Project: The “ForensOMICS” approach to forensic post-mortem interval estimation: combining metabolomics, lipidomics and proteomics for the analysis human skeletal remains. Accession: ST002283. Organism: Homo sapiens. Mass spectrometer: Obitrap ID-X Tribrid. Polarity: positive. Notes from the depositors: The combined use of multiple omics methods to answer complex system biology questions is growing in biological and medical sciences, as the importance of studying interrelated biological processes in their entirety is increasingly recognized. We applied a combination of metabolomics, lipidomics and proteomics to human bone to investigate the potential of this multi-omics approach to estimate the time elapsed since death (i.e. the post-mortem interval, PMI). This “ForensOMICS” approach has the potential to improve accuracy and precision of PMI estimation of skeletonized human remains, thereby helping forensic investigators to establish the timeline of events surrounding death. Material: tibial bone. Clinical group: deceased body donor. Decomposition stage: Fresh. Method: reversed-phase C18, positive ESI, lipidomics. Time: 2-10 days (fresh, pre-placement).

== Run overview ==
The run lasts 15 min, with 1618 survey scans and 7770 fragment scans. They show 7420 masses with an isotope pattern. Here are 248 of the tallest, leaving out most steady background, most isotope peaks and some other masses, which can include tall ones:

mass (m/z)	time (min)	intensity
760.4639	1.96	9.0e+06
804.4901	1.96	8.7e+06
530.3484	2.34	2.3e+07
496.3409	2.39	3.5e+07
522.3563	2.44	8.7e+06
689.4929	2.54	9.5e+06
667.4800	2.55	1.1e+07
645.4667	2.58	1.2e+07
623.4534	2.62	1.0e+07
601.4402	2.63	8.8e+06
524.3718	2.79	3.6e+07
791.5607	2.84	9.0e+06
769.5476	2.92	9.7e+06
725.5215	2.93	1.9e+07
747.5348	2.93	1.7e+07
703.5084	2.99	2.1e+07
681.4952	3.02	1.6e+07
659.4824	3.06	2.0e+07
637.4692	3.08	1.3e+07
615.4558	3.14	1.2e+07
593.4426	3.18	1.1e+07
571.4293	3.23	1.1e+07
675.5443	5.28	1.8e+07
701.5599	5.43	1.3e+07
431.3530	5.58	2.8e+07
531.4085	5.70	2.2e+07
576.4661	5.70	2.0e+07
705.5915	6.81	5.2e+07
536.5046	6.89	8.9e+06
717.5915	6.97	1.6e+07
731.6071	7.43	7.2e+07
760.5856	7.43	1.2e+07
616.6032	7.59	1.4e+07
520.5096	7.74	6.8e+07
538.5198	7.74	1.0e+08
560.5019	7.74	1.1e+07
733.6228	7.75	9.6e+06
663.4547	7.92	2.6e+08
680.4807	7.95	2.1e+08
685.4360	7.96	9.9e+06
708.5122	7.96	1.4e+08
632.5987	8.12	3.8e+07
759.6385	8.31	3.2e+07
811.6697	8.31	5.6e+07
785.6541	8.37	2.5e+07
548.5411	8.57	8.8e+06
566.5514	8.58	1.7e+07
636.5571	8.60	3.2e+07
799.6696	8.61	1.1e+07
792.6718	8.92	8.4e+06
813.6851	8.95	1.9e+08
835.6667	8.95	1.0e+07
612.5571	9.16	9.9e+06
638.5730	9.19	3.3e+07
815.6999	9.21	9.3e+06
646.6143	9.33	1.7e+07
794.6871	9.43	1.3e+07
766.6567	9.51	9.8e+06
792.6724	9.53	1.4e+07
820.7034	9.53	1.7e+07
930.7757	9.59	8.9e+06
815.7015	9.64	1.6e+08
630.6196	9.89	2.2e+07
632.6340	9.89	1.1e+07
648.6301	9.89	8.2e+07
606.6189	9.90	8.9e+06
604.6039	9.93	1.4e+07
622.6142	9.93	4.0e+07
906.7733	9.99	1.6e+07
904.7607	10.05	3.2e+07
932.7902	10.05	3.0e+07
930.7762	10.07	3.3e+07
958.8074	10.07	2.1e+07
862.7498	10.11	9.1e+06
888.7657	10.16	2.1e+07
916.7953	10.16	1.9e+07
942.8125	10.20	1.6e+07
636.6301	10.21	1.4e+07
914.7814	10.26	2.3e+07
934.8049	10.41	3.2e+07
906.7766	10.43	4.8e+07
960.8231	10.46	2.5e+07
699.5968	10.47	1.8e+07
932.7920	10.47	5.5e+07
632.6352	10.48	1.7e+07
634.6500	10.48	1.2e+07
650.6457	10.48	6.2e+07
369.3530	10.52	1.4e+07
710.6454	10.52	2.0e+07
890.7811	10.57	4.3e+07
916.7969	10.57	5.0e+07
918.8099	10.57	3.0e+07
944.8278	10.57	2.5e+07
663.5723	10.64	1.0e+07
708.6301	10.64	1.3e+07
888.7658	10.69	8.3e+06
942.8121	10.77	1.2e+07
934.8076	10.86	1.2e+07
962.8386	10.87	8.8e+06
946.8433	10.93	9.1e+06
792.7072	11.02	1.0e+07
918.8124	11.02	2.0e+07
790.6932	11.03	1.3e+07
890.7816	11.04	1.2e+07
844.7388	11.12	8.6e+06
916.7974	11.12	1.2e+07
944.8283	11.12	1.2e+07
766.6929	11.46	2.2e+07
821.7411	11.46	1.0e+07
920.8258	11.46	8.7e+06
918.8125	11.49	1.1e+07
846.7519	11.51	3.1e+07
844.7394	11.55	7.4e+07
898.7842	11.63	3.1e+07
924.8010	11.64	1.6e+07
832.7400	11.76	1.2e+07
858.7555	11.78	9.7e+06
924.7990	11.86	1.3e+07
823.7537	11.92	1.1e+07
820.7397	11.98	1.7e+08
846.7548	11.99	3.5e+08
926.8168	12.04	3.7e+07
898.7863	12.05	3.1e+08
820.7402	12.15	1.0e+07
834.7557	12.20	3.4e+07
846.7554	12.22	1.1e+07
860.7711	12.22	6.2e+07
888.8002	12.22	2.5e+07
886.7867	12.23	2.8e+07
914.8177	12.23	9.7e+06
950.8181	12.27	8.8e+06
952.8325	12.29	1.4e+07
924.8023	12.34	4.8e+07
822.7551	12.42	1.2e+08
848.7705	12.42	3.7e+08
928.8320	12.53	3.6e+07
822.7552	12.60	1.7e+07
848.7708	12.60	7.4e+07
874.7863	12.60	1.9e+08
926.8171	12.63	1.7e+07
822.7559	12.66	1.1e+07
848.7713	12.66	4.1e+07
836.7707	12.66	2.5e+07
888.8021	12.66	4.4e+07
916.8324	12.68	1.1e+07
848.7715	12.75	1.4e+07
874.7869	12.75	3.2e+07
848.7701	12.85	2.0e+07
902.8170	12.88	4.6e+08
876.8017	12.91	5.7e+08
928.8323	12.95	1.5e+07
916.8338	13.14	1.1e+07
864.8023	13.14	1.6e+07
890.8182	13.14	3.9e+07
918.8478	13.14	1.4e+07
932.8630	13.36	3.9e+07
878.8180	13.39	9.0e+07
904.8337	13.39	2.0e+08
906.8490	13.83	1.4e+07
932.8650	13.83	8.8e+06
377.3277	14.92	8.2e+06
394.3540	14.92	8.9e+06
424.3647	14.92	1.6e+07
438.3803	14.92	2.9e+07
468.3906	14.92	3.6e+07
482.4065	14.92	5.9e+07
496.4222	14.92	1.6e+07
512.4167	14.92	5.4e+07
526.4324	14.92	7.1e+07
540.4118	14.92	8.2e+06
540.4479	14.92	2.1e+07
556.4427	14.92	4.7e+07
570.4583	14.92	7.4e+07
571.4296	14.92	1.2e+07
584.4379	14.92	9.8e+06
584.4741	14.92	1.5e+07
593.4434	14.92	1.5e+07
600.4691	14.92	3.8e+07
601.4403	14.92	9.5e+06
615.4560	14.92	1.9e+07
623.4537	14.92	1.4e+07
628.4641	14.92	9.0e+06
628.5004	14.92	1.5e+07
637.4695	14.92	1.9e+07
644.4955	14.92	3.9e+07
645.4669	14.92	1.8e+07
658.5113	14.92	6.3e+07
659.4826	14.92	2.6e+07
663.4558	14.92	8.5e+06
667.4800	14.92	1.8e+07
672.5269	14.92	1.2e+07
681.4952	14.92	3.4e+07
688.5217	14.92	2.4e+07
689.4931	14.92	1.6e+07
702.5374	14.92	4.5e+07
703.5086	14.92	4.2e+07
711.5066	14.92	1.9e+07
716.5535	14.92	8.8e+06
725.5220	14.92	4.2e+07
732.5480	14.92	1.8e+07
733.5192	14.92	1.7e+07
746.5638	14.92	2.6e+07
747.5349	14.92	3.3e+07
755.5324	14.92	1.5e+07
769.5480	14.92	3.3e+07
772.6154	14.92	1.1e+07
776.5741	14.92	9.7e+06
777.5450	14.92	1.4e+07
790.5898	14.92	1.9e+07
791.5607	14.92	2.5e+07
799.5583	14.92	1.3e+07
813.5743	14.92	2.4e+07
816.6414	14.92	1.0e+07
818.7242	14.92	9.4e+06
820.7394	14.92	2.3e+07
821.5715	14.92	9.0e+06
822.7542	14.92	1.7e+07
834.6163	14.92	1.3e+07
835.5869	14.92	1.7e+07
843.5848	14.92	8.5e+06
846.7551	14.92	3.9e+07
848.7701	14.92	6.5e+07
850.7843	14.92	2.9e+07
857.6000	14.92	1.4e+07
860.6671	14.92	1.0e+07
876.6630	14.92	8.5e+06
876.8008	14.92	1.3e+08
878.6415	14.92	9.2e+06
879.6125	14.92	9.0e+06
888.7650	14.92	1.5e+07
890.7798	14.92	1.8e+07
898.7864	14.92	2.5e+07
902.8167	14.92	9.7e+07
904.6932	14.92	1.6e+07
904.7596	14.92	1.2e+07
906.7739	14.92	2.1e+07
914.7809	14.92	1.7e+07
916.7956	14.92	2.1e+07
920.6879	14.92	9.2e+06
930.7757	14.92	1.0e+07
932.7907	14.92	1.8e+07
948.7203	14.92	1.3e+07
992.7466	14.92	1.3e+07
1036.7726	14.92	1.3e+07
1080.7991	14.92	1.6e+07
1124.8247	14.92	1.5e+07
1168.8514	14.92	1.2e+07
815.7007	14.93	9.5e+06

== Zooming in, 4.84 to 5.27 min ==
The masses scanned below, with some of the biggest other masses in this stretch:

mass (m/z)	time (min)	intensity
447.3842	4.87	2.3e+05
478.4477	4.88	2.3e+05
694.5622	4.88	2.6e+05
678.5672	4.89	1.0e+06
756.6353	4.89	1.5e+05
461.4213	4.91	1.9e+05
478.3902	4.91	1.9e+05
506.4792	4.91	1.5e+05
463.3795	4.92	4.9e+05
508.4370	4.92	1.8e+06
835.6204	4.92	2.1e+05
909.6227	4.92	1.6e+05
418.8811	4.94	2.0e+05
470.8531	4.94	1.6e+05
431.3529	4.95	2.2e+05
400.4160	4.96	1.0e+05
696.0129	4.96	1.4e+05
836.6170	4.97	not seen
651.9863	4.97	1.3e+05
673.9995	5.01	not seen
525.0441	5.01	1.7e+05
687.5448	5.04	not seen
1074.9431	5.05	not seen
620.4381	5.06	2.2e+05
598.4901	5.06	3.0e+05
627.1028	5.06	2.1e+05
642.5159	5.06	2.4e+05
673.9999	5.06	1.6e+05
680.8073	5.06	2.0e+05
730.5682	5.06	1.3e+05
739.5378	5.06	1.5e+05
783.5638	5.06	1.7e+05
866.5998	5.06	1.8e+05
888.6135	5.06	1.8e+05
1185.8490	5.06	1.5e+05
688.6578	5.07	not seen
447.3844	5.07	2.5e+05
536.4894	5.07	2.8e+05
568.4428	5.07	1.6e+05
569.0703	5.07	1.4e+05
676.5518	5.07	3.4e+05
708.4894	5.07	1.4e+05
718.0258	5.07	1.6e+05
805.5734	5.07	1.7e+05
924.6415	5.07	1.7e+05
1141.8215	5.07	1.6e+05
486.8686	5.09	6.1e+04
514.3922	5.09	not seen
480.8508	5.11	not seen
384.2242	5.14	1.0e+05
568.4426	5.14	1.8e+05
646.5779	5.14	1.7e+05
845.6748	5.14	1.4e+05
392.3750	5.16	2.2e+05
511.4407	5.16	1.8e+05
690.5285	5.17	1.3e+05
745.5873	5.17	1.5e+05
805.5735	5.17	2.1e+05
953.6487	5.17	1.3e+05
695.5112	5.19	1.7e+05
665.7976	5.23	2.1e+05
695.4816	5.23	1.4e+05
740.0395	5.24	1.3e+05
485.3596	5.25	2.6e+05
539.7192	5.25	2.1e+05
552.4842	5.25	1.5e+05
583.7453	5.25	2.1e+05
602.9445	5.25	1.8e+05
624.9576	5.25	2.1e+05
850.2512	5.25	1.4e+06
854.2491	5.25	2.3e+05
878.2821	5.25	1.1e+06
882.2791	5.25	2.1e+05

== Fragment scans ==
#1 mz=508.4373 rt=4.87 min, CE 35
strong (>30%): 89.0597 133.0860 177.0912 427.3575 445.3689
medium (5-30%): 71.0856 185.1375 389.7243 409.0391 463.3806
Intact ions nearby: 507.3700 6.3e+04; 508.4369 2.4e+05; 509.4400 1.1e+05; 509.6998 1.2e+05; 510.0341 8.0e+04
Tentative composition C31H58NO4+.
Annotated peaks:
- m/z 71.0856 C5H11+
- m/z 177.0912 C11H13O2+
- m/z 427.3575 C29H47O2+
- m/z 445.3689 C29H49O3+

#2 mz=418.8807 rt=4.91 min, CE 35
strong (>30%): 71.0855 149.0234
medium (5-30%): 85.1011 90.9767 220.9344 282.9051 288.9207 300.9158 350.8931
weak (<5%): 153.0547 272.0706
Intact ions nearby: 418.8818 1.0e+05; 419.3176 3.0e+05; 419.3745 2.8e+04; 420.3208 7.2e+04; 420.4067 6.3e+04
By mass alone: 85.1011 C6H13+, 71.0855 C5H11+. No confident formula. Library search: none. The spectrum may be mixed.

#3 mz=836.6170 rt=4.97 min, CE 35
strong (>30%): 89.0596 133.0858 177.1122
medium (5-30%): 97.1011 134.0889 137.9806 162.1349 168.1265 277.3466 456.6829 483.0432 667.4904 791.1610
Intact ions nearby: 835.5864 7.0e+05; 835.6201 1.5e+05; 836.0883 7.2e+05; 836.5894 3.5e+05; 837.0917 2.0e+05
Tentative composition C48H87NO8P+.
Annotated peaks:
- m/z 97.1011 C7H13+

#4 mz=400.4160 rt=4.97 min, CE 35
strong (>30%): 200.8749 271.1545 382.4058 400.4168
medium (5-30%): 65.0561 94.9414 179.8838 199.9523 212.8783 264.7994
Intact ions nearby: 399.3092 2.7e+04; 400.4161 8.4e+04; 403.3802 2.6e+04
Tentative composition C25H54NO2+. Much of the strong signal is not assigned to this ion.

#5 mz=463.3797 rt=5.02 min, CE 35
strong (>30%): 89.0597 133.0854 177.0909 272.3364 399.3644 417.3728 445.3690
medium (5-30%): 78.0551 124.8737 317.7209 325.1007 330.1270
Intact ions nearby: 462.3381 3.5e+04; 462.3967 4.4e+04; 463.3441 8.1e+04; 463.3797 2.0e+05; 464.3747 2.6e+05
Ion C29H51O4+, likely [M+H]+ of C29H50O4; structure open. A better scan would help confirm this.
Annotated peaks:
- m/z 177.0909 C11H13O2+
- m/z 417.3728 C28H49O2+ (loss of CH2O2)
- m/z 445.3690 C29H49O3+ (loss of H2O)
Structure candidates for C29H50O4 [M+H]+, most likely first:
- 5% Alpha-Tocospiro A, CC(=O)C1(O)C(C)=C(C)C(=O)C12CCC(C)(CCCC(C)CCCC(C)CCCC(C)C)O2
- 4% CC(=O)C12OC(C)(CCCC(C)CCCC(C)CCCC(C)C)CCC1(O)C(=O)C(C)=C2C
- 3% CC1=C(C)C(=O)C2(CCC(C)(O)CCCC(C)CCCC(C)CCCC(C)C)OC2(C)C1=O
- 88% other

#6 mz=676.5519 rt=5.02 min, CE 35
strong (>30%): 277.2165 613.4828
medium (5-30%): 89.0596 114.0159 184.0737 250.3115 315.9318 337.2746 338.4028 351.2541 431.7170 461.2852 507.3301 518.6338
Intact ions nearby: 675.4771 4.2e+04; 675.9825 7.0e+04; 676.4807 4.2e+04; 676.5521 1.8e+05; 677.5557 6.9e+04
Tentative composition C41H74NO6+.
Annotated peaks:
- m/z 277.2165 C18H29O2+
- m/z 337.2746 C21H37O3+
- m/z 351.2541 C21H35O4+
- m/z 613.4828 C39H65O5+

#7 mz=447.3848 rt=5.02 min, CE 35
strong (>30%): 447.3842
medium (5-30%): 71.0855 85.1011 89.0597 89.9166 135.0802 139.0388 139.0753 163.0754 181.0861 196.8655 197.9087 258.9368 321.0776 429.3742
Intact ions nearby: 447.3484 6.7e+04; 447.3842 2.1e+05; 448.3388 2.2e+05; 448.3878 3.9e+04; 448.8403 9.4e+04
Tentative composition C29H51O3+. A better scan would help confirm this.
Annotated peaks:
- m/z 71.0855 C5H11+
- m/z 85.1011 C6H13+
- m/z 135.0802 C9H11O+
- m/z 139.0388 C7H7O3+
- m/z 139.0753 C8H11O2+
- m/z 163.0754 C10H11O2+
- m/z 181.0861 C10H13O3+
- m/z 429.3742 C29H49O2+ (loss of H2O)
- m/z 447.3842 C29H51O3+ precursor
Structure candidates for C29H50O3 [M+H]+, most likely first:
- 26% Tocopherylquinone, CC1=C(C)C(=O)C(CCC(C)(O)CCCC(C)CCCC(C)CCCC(C)C)=C(C)C1=O
- 4% CCCCCCCCCCCCCCCCC(C)(O)CCC1=C(C)C(=O)C(C)=C(C)C1=O
- 70% other

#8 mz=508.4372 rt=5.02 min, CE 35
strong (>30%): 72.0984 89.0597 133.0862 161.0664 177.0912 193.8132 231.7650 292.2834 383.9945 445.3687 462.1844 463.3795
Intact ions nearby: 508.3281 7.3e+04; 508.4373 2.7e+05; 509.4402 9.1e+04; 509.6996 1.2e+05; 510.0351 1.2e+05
Tentative composition C31H58NO4+. A better scan would help confirm this.
Annotated peaks:
- m/z 177.0912 C11H13O2+
- m/z 445.3687 C29H49O3+
- m/z 463.3795 C29H51O4+ (loss of C2H7N)

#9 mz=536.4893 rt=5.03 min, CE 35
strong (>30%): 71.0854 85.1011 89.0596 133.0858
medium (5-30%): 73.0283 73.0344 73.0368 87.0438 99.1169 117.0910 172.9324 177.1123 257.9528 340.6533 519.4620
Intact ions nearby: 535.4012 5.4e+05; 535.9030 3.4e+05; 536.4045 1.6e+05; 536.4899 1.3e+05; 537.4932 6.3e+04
Ion C30H66NO6+, likely [M+NH4]+ of C30H62O6; structure open. Likely class: Organooxygen compounds.
Annotated peaks:
- m/z 71.0854 C5H11+
- m/z 73.0283 C3H5O2+
- m/z 85.1011 C6H13+
- m/z 87.0438 C4H7O2+
- m/z 99.1169 C7H15+
- m/z 117.0910 C6H13O2+
- m/z 519.4620 C30H63O6+ (loss of NH3)
Structure candidates for C30H62O6 [M+NH4]+, most likely first:
- 17% CCCCCCCCCCCCCCCCCCCCOCCOCCOCCOCCOCCO (in silico)
- 83% other

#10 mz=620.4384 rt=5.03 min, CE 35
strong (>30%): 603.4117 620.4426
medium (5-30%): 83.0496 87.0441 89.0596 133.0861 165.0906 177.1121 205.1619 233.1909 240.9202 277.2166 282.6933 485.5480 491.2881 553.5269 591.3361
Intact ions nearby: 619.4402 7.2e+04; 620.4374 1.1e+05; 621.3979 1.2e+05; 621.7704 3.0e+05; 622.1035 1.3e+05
Mass differences fit NH3 to 603.4117. By mass alone: 89.0596 C4H9O2+, 87.0441 C4H7O2+, 83.0496 C5H7O+. Commonly read as 89.0596 (polyethylene glycol unit), though other structures fit. No confident formula. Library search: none.

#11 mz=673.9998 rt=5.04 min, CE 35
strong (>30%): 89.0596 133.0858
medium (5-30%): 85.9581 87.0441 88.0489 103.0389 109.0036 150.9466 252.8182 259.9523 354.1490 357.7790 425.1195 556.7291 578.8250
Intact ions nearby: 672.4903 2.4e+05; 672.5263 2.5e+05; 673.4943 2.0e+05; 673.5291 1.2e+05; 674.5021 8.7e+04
By mass alone: 103.0389 C4H7O3+, 89.0596 C4H9O2+, 87.0441 C4H7O2+. Commonly read as 89.0596 (polyethylene glycol unit), though other structures fit. No confident formula. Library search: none.

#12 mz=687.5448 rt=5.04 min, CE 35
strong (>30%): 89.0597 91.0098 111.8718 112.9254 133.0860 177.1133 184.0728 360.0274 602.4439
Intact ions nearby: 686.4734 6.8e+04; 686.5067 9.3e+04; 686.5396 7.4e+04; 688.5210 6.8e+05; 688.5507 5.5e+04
sphingomyelin; SM 33:2;O2; C38H75N2O6P; [M+H]+.
Annotated peaks:
- m/z 184.0728 C5H15NO4P+

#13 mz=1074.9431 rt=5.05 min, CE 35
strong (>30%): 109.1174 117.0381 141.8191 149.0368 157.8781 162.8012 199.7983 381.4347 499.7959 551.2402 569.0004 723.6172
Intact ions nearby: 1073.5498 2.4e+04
Tentative composition C70H124NO6+. Much of the strong signal is not assigned to this ion.

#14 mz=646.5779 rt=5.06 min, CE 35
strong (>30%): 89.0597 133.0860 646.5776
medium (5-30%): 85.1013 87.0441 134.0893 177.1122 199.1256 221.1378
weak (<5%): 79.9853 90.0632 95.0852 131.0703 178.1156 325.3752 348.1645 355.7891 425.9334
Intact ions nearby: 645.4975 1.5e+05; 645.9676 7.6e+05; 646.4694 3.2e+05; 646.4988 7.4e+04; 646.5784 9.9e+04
By mass alone: 131.0703 C6H11O3+, 95.0852 C7H11+, 89.0597 C4H9O2+, 87.0441 C4H7O2+, 85.1013 C6H13+. Commonly read as 89.0597 (polyethylene glycol unit), though other structures fit. No confident formula. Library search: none. The spectrum may be mixed.

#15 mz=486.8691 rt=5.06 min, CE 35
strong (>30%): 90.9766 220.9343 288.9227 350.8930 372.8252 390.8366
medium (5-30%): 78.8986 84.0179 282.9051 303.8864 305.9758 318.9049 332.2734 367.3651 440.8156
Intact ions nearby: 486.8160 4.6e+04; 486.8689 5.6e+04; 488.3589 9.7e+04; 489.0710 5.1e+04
Likely inorganic or metal-containing ion.

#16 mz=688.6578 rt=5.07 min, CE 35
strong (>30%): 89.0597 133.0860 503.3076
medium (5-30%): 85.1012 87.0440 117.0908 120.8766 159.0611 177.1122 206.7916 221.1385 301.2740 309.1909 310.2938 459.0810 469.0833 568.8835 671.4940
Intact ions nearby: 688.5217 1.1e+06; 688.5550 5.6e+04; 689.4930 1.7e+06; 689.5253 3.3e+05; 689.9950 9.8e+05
By mass alone: 117.0908 C6H13O2+, 89.0597 C4H9O2+, 87.0440 C4H7O2+, 85.1012 C6H13+. Commonly read as 89.0597 (polyethylene glycol unit), though other structures fit. No confident formula. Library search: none.

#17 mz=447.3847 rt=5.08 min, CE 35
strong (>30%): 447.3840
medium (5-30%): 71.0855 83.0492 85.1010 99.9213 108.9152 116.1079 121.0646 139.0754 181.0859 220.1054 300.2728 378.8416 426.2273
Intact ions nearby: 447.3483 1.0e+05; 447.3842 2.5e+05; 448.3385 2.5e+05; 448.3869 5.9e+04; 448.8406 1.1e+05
Tentative composition C29H51O3+.
Annotated peaks:
- m/z 71.0855 C5H11+
- m/z 83.0492 C5H7O+
- m/z 85.1010 C6H13+
- m/z 121.0646 C8H9O+
- m/z 139.0754 C8H11O2+
- m/z 181.0859 C10H13O3+
- m/z 447.3840 C29H51O3+ precursor

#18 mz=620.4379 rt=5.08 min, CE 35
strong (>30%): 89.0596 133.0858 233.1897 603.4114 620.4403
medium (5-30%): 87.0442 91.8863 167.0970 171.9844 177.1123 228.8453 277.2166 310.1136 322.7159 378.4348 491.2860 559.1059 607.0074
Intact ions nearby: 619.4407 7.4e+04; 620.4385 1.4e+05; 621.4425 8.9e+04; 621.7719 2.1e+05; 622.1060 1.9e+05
Tentative composition C32H62NO10+.
Annotated peaks:
- m/z 87.0442 C4H7O2+
- m/z 89.0596 C4H9O2+
- m/z 177.1123 C8H17O4+
- m/z 233.1897 C16H25O+
- m/z 277.2166 C18H29O2+
- m/z 310.1136 C11H20NO9+
- m/z 491.2860 C24H43O10+ (loss of C8H19N)
- m/z 603.4114 C32H59O10+ (loss of NH3)
- m/z 620.4403 C32H62NO10+ precursor

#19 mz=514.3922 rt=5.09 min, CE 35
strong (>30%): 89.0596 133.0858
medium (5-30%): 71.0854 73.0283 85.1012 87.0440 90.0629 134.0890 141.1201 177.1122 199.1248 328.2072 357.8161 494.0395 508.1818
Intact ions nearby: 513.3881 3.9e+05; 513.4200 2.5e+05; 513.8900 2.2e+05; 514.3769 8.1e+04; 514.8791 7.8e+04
By mass alone: 89.0596 C4H9O2+, 87.0440 C4H7O2+, 85.1012 C6H13+, 73.0283 C3H5O2+, 71.0854 C5H11+. Commonly read as 89.0596 (polyethylene glycol unit), though other structures fit. No confident formula. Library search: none.

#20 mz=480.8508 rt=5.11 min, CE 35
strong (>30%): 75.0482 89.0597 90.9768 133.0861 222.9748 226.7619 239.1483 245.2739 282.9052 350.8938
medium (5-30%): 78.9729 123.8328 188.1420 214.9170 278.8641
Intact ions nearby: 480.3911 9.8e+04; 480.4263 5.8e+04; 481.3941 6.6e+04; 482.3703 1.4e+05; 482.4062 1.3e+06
Likely inorganic or metal-containing ion.

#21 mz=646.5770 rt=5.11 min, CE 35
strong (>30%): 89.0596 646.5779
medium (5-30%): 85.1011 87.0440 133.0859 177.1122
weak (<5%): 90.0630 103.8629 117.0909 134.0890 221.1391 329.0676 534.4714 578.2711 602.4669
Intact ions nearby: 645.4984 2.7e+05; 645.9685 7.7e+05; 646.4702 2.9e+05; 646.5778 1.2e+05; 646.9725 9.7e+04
By mass alone: 117.0909 C6H13O2+, 89.0596 C4H9O2+, 87.0440 C4H7O2+, 85.1011 C6H13+. Commonly read as 89.0596 (polyethylene glycol unit), though other structures fit. No confident formula. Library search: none. The spectrum may be mixed.

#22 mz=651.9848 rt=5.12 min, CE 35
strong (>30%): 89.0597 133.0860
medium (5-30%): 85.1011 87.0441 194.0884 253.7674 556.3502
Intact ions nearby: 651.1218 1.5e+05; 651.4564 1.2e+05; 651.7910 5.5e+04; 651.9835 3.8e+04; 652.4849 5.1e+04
By mass alone: 89.0597 C4H9O2+, 87.0441 C4H7O2+, 85.1011 C6H13+. Commonly read as 89.0597 (polyethylene glycol unit), though other structures fit. No confident formula. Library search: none. The spectrum may be mixed.

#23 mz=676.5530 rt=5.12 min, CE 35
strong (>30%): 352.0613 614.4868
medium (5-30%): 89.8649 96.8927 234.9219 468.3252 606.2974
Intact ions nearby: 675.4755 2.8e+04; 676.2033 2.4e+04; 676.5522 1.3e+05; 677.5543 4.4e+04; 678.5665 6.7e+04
Tentative composition C41H74NO6+. A better scan would help confirm this. Much of the strong signal is not assigned to this ion.

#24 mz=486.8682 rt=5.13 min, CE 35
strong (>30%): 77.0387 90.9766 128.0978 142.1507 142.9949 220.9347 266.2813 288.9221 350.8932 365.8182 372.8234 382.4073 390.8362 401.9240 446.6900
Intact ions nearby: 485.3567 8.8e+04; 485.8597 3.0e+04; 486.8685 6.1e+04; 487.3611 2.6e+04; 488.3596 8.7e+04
Likely inorganic or metal-containing ion.

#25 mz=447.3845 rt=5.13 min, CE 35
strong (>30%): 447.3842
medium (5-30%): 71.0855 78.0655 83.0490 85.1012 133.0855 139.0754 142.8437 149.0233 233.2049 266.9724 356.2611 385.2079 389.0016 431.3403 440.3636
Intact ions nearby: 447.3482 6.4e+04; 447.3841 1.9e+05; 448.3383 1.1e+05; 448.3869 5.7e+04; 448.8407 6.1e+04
Tentative composition C29H51O3+. A better scan would help confirm this.

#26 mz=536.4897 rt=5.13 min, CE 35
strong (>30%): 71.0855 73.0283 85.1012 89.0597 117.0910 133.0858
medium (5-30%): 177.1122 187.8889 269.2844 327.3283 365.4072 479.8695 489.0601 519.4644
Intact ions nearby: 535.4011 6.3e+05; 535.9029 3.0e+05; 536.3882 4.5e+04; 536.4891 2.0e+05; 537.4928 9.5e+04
Ion C30H66NO6+, likely [M+NH4]+ of C30H62O6; structure open. Likely class: Organooxygen compounds.
Annotated peaks:
- m/z 71.0855 C5H11+
- m/z 73.0283 C3H5O2+
- m/z 85.1012 C6H13+
- m/z 117.0910 C6H13O2+
- m/z 269.2844 C18H37O+
Structure candidates for C30H62O6 [M+NH4]+, most likely first:
- 17% CCCCCCCCCCCCCCCCCCCCOCCOCCOCCOCCOCCO (in silico)
- 83% other

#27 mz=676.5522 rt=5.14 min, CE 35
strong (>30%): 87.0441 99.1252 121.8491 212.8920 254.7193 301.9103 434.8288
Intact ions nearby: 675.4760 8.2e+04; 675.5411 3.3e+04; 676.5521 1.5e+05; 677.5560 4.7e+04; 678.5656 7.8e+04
Likely inorganic or metal-containing ion.

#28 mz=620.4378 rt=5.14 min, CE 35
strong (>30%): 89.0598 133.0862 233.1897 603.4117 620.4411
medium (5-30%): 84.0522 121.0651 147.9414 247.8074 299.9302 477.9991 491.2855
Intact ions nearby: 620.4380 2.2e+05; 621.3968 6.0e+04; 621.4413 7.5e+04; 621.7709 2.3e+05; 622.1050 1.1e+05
Mass differences fit NH3 to 603.4117. By mass alone: 121.0651 C8H9O+, 89.0598 C4H9O2+. Commonly read as 89.0598 (polyethylene glycol unit), though other structures fit. No confident formula. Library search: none.

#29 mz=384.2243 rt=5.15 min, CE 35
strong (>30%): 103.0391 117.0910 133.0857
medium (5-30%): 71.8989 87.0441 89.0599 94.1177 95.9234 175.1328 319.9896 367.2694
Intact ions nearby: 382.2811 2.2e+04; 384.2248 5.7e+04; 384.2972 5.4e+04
By mass alone: 117.0910 C6H13O2+, 103.0391 C4H7O3+, 89.0599 C4H9O2+, 87.0441 C4H7O2+. Commonly read as 89.0599 (polyethylene glycol unit), though other structures fit. Formula candidates: C16H34NO9+ 0.18. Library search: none.

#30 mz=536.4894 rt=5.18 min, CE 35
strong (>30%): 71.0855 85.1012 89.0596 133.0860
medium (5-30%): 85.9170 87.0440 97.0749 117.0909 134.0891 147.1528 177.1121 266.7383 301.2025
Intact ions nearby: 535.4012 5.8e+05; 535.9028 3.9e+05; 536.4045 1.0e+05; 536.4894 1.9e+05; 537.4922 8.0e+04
Ion C30H66NO6+, likely [M+NH4]+ of C30H62O6; structure open. Likely class: Organooxygen compounds.
Annotated peaks:
- m/z 71.0855 C5H11+
- m/z 85.1012 C6H13+
- m/z 87.0440 C4H7O2+
- m/z 117.0909 C6H13O2+
Structure candidates for C30H62O6 [M+NH4]+, most likely first:
- 17% CCCCCCCCCCCCCCCCCCCCOCCOCCOCCOCCOCCO (in silico)
- 83% other

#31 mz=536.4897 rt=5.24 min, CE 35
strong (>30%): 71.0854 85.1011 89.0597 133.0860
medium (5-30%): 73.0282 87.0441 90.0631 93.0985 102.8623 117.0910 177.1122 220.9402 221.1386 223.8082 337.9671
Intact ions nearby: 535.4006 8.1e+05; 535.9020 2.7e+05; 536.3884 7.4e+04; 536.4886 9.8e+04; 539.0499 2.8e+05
Ion C30H66NO6+, likely [M+NH4]+ of C30H62O6; structure open. Likely class: Organooxygen compounds.
Annotated peaks:
- m/z 71.0854 C5H11+
- m/z 73.0282 C3H5O2+
- m/z 85.1011 C6H13+
- m/z 87.0441 C4H7O2+
- m/z 117.0910 C6H13O2+
Structure candidates for C30H62O6 [M+NH4]+, most likely first:
- 17% CCCCCCCCCCCCCCCCCCCCOCCOCCOCCOCCOCCO (in silico)
- 83% other

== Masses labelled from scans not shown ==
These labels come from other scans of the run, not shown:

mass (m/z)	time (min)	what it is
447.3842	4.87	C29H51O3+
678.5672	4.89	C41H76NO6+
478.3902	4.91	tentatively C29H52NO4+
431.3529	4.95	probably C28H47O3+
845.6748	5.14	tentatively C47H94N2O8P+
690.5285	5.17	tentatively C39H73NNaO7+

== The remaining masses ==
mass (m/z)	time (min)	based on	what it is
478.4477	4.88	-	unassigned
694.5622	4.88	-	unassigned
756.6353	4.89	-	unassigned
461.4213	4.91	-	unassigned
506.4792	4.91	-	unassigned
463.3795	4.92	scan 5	probably C29H50O4 [M+H]+
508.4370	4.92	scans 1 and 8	tentatively C31H58NO4+
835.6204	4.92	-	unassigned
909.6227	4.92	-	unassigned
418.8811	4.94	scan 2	unassigned
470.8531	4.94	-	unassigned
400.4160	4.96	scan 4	tentatively C25H54NO2+ (the spectrum may be mixed)
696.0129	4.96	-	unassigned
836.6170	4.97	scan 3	tentatively C48H87NO8P+ (not in the survey scan, so doubtful)
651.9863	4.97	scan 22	unassigned
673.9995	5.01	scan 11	unassigned
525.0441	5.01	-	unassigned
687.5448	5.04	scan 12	SM 33:2;O2, C38H75N2O6P [M+H]+ (not in the survey scan, so doubtful)
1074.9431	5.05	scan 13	tentatively C70H124NO6+ (the spectrum may be mixed) (not in the survey scan, so doubtful)
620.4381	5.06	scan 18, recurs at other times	tentatively C32H62NO10+ (perhaps background, or a peak's tail)
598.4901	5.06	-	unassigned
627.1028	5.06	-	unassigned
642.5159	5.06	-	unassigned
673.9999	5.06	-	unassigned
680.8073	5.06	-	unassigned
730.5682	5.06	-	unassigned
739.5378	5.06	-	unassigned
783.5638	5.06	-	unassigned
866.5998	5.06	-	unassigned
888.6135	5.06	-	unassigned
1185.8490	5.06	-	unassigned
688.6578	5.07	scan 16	unassigned
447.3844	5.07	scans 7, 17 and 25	tentatively C29H51O3+
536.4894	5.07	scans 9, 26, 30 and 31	probably C30H62O6 [M+NH4]+
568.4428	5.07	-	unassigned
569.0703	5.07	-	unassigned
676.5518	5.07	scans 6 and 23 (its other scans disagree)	tentatively C41H74NO6+
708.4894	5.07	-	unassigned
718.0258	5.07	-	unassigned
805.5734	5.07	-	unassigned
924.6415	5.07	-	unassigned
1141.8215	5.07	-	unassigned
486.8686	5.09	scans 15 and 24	probably an inorganic or metal-containing ion
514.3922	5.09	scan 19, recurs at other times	unassigned (perhaps background, or a peak's tail)
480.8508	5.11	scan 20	probably an inorganic or metal-containing ion (not in the survey scan, so doubtful)
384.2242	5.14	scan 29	unassigned
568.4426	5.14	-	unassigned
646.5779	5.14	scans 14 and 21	unassigned
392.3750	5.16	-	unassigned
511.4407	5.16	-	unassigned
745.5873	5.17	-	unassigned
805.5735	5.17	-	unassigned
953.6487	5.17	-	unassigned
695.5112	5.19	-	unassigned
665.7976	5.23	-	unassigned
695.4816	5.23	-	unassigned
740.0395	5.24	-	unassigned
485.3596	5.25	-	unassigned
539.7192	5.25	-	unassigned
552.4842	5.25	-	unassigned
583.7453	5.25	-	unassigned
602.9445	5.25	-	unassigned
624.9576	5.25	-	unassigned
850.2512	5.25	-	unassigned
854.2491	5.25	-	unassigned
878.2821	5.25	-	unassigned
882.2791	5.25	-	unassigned